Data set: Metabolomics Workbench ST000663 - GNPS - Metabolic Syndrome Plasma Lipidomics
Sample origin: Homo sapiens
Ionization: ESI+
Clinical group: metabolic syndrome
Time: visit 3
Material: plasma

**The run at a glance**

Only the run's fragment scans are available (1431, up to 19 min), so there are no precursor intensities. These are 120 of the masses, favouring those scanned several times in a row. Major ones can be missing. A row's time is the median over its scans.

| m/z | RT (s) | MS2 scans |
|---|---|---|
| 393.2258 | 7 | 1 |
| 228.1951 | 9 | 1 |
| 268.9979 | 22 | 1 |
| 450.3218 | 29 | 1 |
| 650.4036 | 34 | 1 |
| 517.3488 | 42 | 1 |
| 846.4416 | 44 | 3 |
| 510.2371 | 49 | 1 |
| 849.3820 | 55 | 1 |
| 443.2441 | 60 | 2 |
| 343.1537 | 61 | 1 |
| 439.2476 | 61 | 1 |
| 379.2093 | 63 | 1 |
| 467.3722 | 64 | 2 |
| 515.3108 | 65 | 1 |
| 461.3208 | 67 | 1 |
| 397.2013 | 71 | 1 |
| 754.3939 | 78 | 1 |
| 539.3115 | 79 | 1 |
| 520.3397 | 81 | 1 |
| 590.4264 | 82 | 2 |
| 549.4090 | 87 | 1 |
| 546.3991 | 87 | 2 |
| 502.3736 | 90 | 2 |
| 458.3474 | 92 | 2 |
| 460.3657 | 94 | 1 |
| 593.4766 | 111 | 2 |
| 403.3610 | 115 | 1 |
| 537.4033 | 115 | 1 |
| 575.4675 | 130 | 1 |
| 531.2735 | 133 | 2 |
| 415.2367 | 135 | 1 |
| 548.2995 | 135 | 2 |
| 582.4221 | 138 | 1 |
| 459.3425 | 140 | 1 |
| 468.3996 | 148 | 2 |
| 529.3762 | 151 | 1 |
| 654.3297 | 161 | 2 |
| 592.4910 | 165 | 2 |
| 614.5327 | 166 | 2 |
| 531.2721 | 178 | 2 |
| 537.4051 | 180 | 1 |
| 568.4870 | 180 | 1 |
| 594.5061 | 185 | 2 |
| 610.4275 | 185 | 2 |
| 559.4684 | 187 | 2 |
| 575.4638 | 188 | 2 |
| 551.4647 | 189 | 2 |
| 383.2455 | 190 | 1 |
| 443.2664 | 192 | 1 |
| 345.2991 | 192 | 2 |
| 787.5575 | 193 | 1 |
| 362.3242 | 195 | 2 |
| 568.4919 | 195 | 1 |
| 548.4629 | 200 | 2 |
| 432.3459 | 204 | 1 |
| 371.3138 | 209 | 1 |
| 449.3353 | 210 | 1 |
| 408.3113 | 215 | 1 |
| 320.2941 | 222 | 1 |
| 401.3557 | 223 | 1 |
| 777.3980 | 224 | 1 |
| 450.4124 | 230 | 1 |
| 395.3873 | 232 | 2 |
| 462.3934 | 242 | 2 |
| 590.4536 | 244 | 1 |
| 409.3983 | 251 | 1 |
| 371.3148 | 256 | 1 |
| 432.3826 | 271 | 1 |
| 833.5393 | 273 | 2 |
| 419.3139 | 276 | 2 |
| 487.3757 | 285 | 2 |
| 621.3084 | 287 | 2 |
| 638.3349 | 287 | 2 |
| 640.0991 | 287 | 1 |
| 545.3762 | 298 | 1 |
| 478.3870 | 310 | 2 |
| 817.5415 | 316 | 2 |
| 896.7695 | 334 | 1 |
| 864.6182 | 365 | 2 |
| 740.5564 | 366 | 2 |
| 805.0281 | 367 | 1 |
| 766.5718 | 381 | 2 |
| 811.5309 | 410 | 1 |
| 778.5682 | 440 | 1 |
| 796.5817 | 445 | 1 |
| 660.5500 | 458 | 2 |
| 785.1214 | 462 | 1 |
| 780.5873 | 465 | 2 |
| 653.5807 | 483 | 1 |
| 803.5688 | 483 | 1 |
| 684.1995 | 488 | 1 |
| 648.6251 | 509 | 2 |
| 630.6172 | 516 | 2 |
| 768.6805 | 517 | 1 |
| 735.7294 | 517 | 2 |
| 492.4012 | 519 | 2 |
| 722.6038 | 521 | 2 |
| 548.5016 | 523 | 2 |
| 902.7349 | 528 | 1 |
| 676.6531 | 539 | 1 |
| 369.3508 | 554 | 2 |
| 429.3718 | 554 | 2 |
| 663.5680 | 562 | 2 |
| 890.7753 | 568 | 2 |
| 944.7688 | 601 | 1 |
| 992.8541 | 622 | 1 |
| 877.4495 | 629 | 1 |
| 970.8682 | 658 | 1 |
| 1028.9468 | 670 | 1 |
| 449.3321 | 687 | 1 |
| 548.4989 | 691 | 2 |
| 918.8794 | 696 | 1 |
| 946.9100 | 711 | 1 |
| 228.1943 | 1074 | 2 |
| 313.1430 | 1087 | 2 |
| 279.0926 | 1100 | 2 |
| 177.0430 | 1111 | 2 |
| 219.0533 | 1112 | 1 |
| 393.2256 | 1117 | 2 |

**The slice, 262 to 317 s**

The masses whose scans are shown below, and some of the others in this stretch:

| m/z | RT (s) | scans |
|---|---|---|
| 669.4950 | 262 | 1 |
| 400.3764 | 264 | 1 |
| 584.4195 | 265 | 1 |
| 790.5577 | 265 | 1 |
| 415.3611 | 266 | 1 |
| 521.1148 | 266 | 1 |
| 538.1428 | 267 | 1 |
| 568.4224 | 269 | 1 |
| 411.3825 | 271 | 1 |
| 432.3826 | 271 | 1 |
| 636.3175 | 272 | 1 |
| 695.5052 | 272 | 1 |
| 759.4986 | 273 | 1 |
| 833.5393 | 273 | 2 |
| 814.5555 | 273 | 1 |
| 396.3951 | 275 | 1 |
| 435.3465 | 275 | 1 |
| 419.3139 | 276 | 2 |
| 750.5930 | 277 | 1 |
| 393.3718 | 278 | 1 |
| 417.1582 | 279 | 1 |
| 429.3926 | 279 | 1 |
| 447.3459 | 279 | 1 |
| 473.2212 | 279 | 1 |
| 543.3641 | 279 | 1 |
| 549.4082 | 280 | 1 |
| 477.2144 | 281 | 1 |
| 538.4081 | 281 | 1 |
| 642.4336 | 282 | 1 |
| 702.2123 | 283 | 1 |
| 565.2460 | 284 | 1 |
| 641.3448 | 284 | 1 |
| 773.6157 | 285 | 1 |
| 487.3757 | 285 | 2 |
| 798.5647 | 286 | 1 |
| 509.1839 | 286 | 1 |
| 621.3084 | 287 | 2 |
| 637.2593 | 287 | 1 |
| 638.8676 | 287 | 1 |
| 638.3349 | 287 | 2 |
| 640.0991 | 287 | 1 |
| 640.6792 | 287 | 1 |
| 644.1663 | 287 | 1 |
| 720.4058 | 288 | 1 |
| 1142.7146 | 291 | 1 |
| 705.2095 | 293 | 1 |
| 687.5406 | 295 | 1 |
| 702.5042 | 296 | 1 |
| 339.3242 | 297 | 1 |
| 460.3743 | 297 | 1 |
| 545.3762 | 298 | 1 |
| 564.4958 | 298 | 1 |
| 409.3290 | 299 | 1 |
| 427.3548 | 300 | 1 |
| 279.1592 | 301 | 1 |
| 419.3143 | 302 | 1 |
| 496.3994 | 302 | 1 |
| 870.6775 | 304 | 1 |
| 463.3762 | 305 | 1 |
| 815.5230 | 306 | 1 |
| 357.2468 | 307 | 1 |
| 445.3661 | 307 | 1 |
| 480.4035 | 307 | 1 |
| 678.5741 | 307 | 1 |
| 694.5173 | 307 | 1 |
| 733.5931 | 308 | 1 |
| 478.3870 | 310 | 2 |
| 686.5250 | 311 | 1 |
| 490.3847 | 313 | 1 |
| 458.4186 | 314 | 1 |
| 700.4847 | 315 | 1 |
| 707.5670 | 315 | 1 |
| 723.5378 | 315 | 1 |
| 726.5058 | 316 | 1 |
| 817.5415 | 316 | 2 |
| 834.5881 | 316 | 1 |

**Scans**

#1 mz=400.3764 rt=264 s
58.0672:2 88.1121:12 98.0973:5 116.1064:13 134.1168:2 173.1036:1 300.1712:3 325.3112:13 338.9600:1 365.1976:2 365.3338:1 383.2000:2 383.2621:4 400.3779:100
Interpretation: Likely formula C24H49NO3 ([M+H]+, ion C24H50NO3+). Estimated probability 0.72. Likely class: Fatty Acyls. This scan alone may not settle the call.
Annotated peaks:
  400.3779 C24H50NO3+ (precursor)
  325.3112 C21H41O2+
  134.1168 C6H16NO2+
  116.1064 C6H14NO+
  98.0973 C6H12N+
  88.1121 C5H14N+

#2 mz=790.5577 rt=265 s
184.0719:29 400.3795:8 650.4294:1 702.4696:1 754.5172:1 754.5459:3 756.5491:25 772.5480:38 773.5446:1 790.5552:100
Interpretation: Tentative composition C42H81NO10P+. Estimated probability 0.69.
Annotated peaks:
  790.5552 C42H81NO10P+ (precursor)
  772.5480 C42H79NO9P+
  400.3795 C24H50NO3+
  184.0719 C5H15NO4P+

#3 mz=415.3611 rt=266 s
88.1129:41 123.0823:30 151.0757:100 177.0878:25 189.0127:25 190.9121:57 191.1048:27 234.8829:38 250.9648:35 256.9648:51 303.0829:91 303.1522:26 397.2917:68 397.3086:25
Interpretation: By mass alone: 88.1129 C5H14N+. Formula: undetermined. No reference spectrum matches.

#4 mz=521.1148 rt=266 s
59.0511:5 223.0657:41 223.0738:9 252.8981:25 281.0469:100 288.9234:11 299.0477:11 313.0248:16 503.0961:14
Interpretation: Likely siloxane background ion. This scan alone may not settle the call. Estimated probability 0.93.

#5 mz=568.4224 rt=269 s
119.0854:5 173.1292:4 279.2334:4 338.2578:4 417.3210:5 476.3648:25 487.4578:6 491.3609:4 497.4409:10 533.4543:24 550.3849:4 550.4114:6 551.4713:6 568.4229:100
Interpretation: Precursor loses H2O to 550.4114. By mass alone: 119.0854 C9H11+. Formula: undetermined. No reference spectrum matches.

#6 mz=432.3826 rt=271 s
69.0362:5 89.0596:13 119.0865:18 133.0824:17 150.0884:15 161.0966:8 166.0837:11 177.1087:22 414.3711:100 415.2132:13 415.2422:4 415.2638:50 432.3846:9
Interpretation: Tentative composition C28H50NO2+.

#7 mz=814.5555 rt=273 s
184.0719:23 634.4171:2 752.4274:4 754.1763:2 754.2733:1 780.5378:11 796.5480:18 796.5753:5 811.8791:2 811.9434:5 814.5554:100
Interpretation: Likely formula C44H80NO10P ([M+H]+, ion C44H81NO10P+). Estimated probability 0.78. Likely class: Glycerophospholipids. This scan alone may not settle the call.
Annotated peaks:
  814.5554 C44H81NO10P+ (precursor)
  796.5480 C44H79NO9P+
  184.0719 C5H15NO4P+

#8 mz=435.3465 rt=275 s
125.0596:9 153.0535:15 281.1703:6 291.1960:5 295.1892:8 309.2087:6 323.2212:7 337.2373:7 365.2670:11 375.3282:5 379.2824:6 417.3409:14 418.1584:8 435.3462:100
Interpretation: Tentative composition C27H47O4+. This scan alone may not settle the call. Estimated probability 0.89.
Annotated peaks:
  435.3462 C27H47O4+ (precursor)
  379.2824 C23H39O4+
  365.2670 C22H37O4+
  337.2373 C20H33O4+
  323.2212 C19H31O4+
  295.1892 C17H27O4+
  291.1960 C18H27O3+
  153.0535 C8H9O3+
  125.0596 C7H9O2+

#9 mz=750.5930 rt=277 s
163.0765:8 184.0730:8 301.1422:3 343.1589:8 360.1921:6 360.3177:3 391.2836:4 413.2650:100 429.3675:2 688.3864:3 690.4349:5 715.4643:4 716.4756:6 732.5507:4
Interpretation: Ranked ion formulas (unconfirmed): C41H85NO8P+, score 0.15. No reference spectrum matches.

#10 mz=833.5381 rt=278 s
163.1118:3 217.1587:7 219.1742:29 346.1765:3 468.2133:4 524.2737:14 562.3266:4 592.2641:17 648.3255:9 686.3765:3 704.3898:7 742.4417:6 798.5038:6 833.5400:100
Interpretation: Precursor loses H2O + NH3 to 798.5038. By mass alone: 163.1118 C11H15O+. Formula: undetermined. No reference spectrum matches.

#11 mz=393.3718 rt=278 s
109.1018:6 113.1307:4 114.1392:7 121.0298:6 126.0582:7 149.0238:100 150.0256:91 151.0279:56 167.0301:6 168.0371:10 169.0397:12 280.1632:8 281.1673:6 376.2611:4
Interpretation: Tentative composition C26H49O2+. Another ion of the same compound would help confirm this. Much of the strong signal is not assigned to this ion.

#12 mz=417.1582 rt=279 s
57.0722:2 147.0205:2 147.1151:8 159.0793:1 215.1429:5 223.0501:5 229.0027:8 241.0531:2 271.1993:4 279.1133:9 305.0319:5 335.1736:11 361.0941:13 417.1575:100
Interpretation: Likely formula C19H30O6P2 ([M+H]+, ion C19H31O6P2+). Estimated probability 0.87.
Annotated peaks:
  417.1575 C19H31O6P2+ (precursor)
  361.0941 C15H23O6P2+
  305.0319 C11H15O6P2+
  229.0027 C5H11O6P2+
  215.1429 C15H19O+
  159.0793 C11H11O+
  147.0205 C5H8O3P+
Ranked candidates for C19H30O6P2 [M+H]+:
  CC(C)(C)c1ccc(OP2OCC3(COP(O)OC3)CO2)c(C(C)(C)C)c1: 49%
  other: 51%

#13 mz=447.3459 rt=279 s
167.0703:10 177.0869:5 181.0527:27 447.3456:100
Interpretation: Tentative composition C28H47O4+. This scan alone may not settle the call.

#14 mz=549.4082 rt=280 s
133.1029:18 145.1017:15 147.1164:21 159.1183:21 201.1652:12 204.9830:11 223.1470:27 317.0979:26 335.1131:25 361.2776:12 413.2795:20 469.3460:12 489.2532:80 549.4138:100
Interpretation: By mass alone: 147.1164 C11H15+, 145.1017 C11H13+. Formula: undetermined. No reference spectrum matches.

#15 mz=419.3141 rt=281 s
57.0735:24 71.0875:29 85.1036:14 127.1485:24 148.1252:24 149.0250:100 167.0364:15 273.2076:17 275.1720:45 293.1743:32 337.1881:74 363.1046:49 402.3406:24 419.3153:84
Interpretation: Ion formula C26H43O4+; adduct and structure open.

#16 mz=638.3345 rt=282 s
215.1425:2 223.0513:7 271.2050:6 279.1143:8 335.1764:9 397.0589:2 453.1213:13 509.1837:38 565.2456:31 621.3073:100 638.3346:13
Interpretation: Tentative composition C33H54NO7P2+. Estimated probability 0.59.
Annotated peaks:
  638.3346 C33H54NO7P2+ (precursor)
  621.3073 C33H51O7P2+
  565.2456 C29H43O7P2+
  509.1837 C25H35O7P2+
  453.1213 C21H27O7P2+
  271.2050 C19H27O+
  223.0513 C11H12O3P+
Ranked candidates for C33H50O7P2 [M+NH4]+:
  CC(C)(C)c1ccc(OP2OCC3(CO2)COP(=O)(Oc2ccc(C(C)(C)C)cc2C(C)(C)C)OC3)c(C(C)(C)C)c1: 39%
  other: 61%

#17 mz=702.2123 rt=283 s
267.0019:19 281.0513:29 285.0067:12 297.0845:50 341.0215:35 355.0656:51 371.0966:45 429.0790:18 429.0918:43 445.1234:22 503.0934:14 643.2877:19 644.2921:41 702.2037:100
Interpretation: Likely siloxane background ion. Estimated probability 0.95.

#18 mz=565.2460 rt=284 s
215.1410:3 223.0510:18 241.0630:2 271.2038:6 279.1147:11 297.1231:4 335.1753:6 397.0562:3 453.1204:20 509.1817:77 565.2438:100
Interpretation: Tentative composition C29H43O7P2+. Estimated probability 0.58.
Annotated peaks:
  565.2438 C29H43O7P2+ (precursor)
  509.1817 C25H35O7P2+
  453.1204 C21H27O7P2+
  297.1231 C15H22O4P+
  271.2038 C19H27O+
  223.0510 C11H12O3P+

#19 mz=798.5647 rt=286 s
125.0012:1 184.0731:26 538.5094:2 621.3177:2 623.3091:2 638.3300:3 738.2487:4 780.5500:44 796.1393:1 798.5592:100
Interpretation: Likely formula C44H80NO9P ([M+H]+, ion C44H81NO9P+). Estimated probability 0.86. Likely class: Glycerophospholipids.
Annotated peaks:
  798.5592 C44H81NO9P+ (precursor)
  780.5500 C44H79NO8P+
  184.0731 C5H15NO4P+

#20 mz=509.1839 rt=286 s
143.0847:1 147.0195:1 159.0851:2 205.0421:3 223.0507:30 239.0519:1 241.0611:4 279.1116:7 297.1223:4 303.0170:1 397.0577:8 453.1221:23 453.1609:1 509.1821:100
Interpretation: Likely metal adduct ion. Estimated probability 0.66.

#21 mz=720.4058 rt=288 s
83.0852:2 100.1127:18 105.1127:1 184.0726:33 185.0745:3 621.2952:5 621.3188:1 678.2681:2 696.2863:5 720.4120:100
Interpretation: By mass alone: 100.1127 C6H14N+, 83.0852 C6H11+. Formula: undetermined. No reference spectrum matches.

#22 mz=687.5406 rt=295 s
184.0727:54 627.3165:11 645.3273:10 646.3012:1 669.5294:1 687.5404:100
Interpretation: Fragments are those of a sphingomyelin. Mass fits SM 33:2;O2, C38H75N2O6P, as [M+H]+.
Annotated peaks:
  687.5404 C38H76N2O6P+ (precursor)
  184.0727 C5H15NO4P+

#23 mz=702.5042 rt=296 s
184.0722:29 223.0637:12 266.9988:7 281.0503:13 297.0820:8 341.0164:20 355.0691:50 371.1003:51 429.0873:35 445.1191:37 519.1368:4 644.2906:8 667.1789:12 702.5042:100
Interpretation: [M+H]+ of PC 30:2, C38H72NO8P (rule-based lipid annotation).
Annotated peaks:
  702.5042 C38H73NO8P+ (precursor)
  223.0637 C14H9NO2+•
  184.0722 C5H15NO4P+

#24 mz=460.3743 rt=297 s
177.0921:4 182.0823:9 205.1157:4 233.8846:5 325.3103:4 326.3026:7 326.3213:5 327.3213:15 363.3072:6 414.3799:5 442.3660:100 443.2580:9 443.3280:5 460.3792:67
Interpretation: Tentative composition C29H50NO3+. Estimated probability 0.54.
Annotated peaks:
  460.3792 C29H50NO3+ (precursor)
  442.3660 C29H48NO2+
  326.3026 C20H40NO2+
  325.3103 C21H41O2+

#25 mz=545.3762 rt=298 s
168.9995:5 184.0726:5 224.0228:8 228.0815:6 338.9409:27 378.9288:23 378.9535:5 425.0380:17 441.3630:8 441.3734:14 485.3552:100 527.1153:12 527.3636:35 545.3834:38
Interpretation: Precursor loses C2H4O2 to 485.3552. Ranked ion formulas (unconfirmed): C32H53N2O3S+, score 0.16. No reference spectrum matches.

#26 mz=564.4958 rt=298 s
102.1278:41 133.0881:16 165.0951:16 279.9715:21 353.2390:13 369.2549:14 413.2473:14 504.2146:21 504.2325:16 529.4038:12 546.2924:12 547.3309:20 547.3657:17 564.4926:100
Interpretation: By mass alone: 102.1278 C6H16N+. Formula: undetermined. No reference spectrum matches.

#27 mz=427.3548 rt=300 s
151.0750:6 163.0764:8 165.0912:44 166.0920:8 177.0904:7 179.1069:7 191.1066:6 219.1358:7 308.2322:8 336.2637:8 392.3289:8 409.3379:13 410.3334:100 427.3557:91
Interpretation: Tentative composition C29H47O2+. This scan alone may not settle the call.

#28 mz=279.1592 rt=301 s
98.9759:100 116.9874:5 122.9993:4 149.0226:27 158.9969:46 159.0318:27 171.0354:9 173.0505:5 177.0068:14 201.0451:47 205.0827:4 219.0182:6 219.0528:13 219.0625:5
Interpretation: Probably not a sample metabolite as such: calcium adduct ion, CaC10H27N2O4+. Estimated probability 0.73.

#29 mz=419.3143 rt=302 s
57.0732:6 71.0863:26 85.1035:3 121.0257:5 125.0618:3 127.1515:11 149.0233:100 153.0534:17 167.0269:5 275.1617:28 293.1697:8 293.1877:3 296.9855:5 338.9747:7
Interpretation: Likely formula C26H42O4 ([M+H]+, ion C26H43O4+). This scan alone may not settle the call. Estimated probability 0.72.
Annotated peaks:
  275.1617 C17H23O3+
  153.0534 C8H9O3+
  149.0233 C8H5O3+
  71.0863 C5H11+
Ranked candidates for C26H42O4 [M+H]+:
  2-(15-methylheptadecoxycarbonyl)benzoic acid, CCC(C)CCCCCCCCCCCCCCOC(=O)c1ccccc1C(=O)O: 4%
  Diisononyl phthalate, CC(C)CCCCCCOC(=O)c1ccccc1C(=O)OCCCCCCC(C)C: 4%
  bis(4,6-dimethylheptyl) benzene-1,2-dicarboxylate, CC(C)CC(C)CCCOC(=O)c1ccccc1C(=O)OCCCC(C)CC(C)C: 3%
  other: 89%

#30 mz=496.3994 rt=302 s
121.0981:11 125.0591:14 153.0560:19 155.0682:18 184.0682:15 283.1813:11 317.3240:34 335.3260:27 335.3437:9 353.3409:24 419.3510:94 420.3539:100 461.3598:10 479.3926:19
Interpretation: Tentative composition C29H54NO5+. This scan alone may not settle the call.

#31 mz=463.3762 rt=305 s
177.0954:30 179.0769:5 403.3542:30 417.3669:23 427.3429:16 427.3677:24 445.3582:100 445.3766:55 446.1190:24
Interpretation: Ion formula C29H51O4+; adduct and structure open. This scan alone may not settle the call. Much of the strong signal is not assigned to this ion.

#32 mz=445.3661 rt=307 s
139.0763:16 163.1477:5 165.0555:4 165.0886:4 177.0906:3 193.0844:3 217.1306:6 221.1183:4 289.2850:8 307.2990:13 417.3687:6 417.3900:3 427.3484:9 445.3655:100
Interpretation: Tentative composition C29H49O3+. This scan alone may not settle the call.

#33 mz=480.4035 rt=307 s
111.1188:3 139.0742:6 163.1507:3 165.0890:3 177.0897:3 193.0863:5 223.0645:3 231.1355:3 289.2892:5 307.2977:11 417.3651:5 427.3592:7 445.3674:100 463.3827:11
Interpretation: Likely formula C29H50O4 ([M+NH4]+, ion C29H54NO4+). Estimated probability 0.80.
Annotated peaks:
  445.3674 C29H49O3+
  307.2977 C21H39O+
  289.2892 C21H37+
  193.0863 C11H13O3+
  139.0742 C8H11O2+
Ranked candidates for C29H50O4 [M+NH4]+:
  Alpha-Tocospiro A, CC(=O)C1(O)C(C)=C(C)C(=O)C12CCC(C)(CCCC(C)CCCC(C)CCCC(C)C)O2: 19%
  CC1=C(C)C(=O)C2(CCC(C)(O)CCCC(C)CCCC(C)CCCC(C)C)OC2(C)C1=O: 12%
  CC(=O)C12OC(C)(CCCC(C)CCCC(C)CCCC(C)C)CCC1(O)C(=O)C(C)=C2C: 7%
  other: 62%

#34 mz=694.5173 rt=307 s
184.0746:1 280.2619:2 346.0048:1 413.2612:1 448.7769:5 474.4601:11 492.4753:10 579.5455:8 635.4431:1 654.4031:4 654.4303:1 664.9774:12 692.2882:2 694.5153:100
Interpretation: Precursor loses C3H9N to 635.4431. Formula: undetermined. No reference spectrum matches.

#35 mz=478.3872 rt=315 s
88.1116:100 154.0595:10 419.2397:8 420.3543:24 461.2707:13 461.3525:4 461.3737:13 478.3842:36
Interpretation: Ion formula C29H52NO4+; adduct and structure open. This scan alone may not settle the call. Estimated probability 0.91.
Annotated peaks:
  478.3842 C29H52NO4+ (precursor)
  88.1116 C5H14N+

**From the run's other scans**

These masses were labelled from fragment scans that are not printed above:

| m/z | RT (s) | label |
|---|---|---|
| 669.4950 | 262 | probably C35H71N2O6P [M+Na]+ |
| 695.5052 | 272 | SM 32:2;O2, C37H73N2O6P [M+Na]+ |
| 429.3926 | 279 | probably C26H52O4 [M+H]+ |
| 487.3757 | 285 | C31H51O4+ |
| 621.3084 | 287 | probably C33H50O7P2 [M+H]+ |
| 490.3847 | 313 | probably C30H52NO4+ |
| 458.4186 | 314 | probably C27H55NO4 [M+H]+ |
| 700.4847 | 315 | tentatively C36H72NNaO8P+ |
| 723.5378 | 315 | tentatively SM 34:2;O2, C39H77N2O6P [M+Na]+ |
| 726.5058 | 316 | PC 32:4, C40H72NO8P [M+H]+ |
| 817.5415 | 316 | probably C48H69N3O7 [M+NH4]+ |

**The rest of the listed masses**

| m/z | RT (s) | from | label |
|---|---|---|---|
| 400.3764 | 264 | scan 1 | probably C24H49NO3 [M+H]+ |
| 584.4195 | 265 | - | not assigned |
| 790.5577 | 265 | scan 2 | tentatively C42H81NO10P+ |
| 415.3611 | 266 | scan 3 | not assigned |
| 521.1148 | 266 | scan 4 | probably a siloxane background ion |
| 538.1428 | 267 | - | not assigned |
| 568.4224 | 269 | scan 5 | not assigned |
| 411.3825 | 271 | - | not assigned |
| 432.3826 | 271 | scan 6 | tentatively C28H50NO2+ |
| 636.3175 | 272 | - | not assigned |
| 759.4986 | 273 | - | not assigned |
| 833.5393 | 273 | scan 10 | not assigned |
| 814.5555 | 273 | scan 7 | probably C44H80NO10P [M+H]+ |
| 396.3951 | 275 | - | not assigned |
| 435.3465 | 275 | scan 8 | tentatively C27H47O4+ |
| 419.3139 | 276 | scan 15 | probably C26H43O4+ |
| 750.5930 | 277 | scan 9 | not assigned |
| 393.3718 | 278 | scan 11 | tentatively C26H49O2+ (the spectrum may be mixed) |
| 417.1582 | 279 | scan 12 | probably C19H30O6P2 [M+H]+ |
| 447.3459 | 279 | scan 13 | tentatively C28H47O4+ |
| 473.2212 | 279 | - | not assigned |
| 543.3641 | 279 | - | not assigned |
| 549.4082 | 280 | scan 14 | not assigned |
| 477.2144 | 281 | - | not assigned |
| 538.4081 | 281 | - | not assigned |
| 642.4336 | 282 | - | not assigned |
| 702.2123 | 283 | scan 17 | probably a siloxane background ion |
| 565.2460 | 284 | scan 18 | tentatively C29H43O7P2+ |
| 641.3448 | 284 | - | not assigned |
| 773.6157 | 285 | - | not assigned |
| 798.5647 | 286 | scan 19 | probably C44H80NO9P [M+H]+ |
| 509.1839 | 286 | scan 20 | probably a metal adduct ion |
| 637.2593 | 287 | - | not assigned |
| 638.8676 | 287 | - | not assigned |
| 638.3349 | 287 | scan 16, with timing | probably [M+NH4]+ of the molecule that gives 621.3084 (C33H50O7P2) |
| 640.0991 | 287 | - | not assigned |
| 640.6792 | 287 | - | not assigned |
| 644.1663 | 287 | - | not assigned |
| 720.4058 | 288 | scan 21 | not assigned |
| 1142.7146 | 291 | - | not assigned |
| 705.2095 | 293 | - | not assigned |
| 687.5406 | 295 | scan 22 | SM 33:2;O2, C38H75N2O6P [M+H]+ |
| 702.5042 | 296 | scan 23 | PC 30:2, C38H72NO8P [M+H]+ |
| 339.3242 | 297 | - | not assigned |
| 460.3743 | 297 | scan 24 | tentatively C29H50NO3+ |
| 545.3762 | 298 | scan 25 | not assigned |
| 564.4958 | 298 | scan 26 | not assigned |
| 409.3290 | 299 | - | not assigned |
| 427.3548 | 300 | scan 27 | tentatively C29H47O2+ |
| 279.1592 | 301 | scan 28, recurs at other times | probably a calcium adduct ion (perhaps background, or a peak's tail) |
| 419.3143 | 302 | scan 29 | probably C26H42O4 [M+H]+ |
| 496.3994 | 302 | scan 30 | tentatively C29H54NO5+ |
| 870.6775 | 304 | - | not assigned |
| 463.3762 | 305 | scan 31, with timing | probably [M+H]+ of the molecule that gives 480.4035 (C29H50O4) |
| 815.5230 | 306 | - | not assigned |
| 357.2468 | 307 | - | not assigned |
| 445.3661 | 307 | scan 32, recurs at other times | tentatively C29H49O3+ (perhaps background, or a peak's tail) |
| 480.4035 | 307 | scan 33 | probably C29H50O4 [M+NH4]+ |
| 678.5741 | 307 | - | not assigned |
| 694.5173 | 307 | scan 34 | not assigned |
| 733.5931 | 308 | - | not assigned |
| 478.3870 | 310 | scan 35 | probably C29H52NO4+ |
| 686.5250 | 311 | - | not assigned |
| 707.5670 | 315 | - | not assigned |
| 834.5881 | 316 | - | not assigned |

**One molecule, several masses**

- At 287 s, 2 masses probably come from one molecule, C33H50O7P2: 621.3084 [M+H]+ and 638.3349 [M+NH4]+.
- At 307 s, 2 masses probably come from one molecule, C29H50O4: 480.4035 [M+NH4]+ and 463.3762 [M+H]+.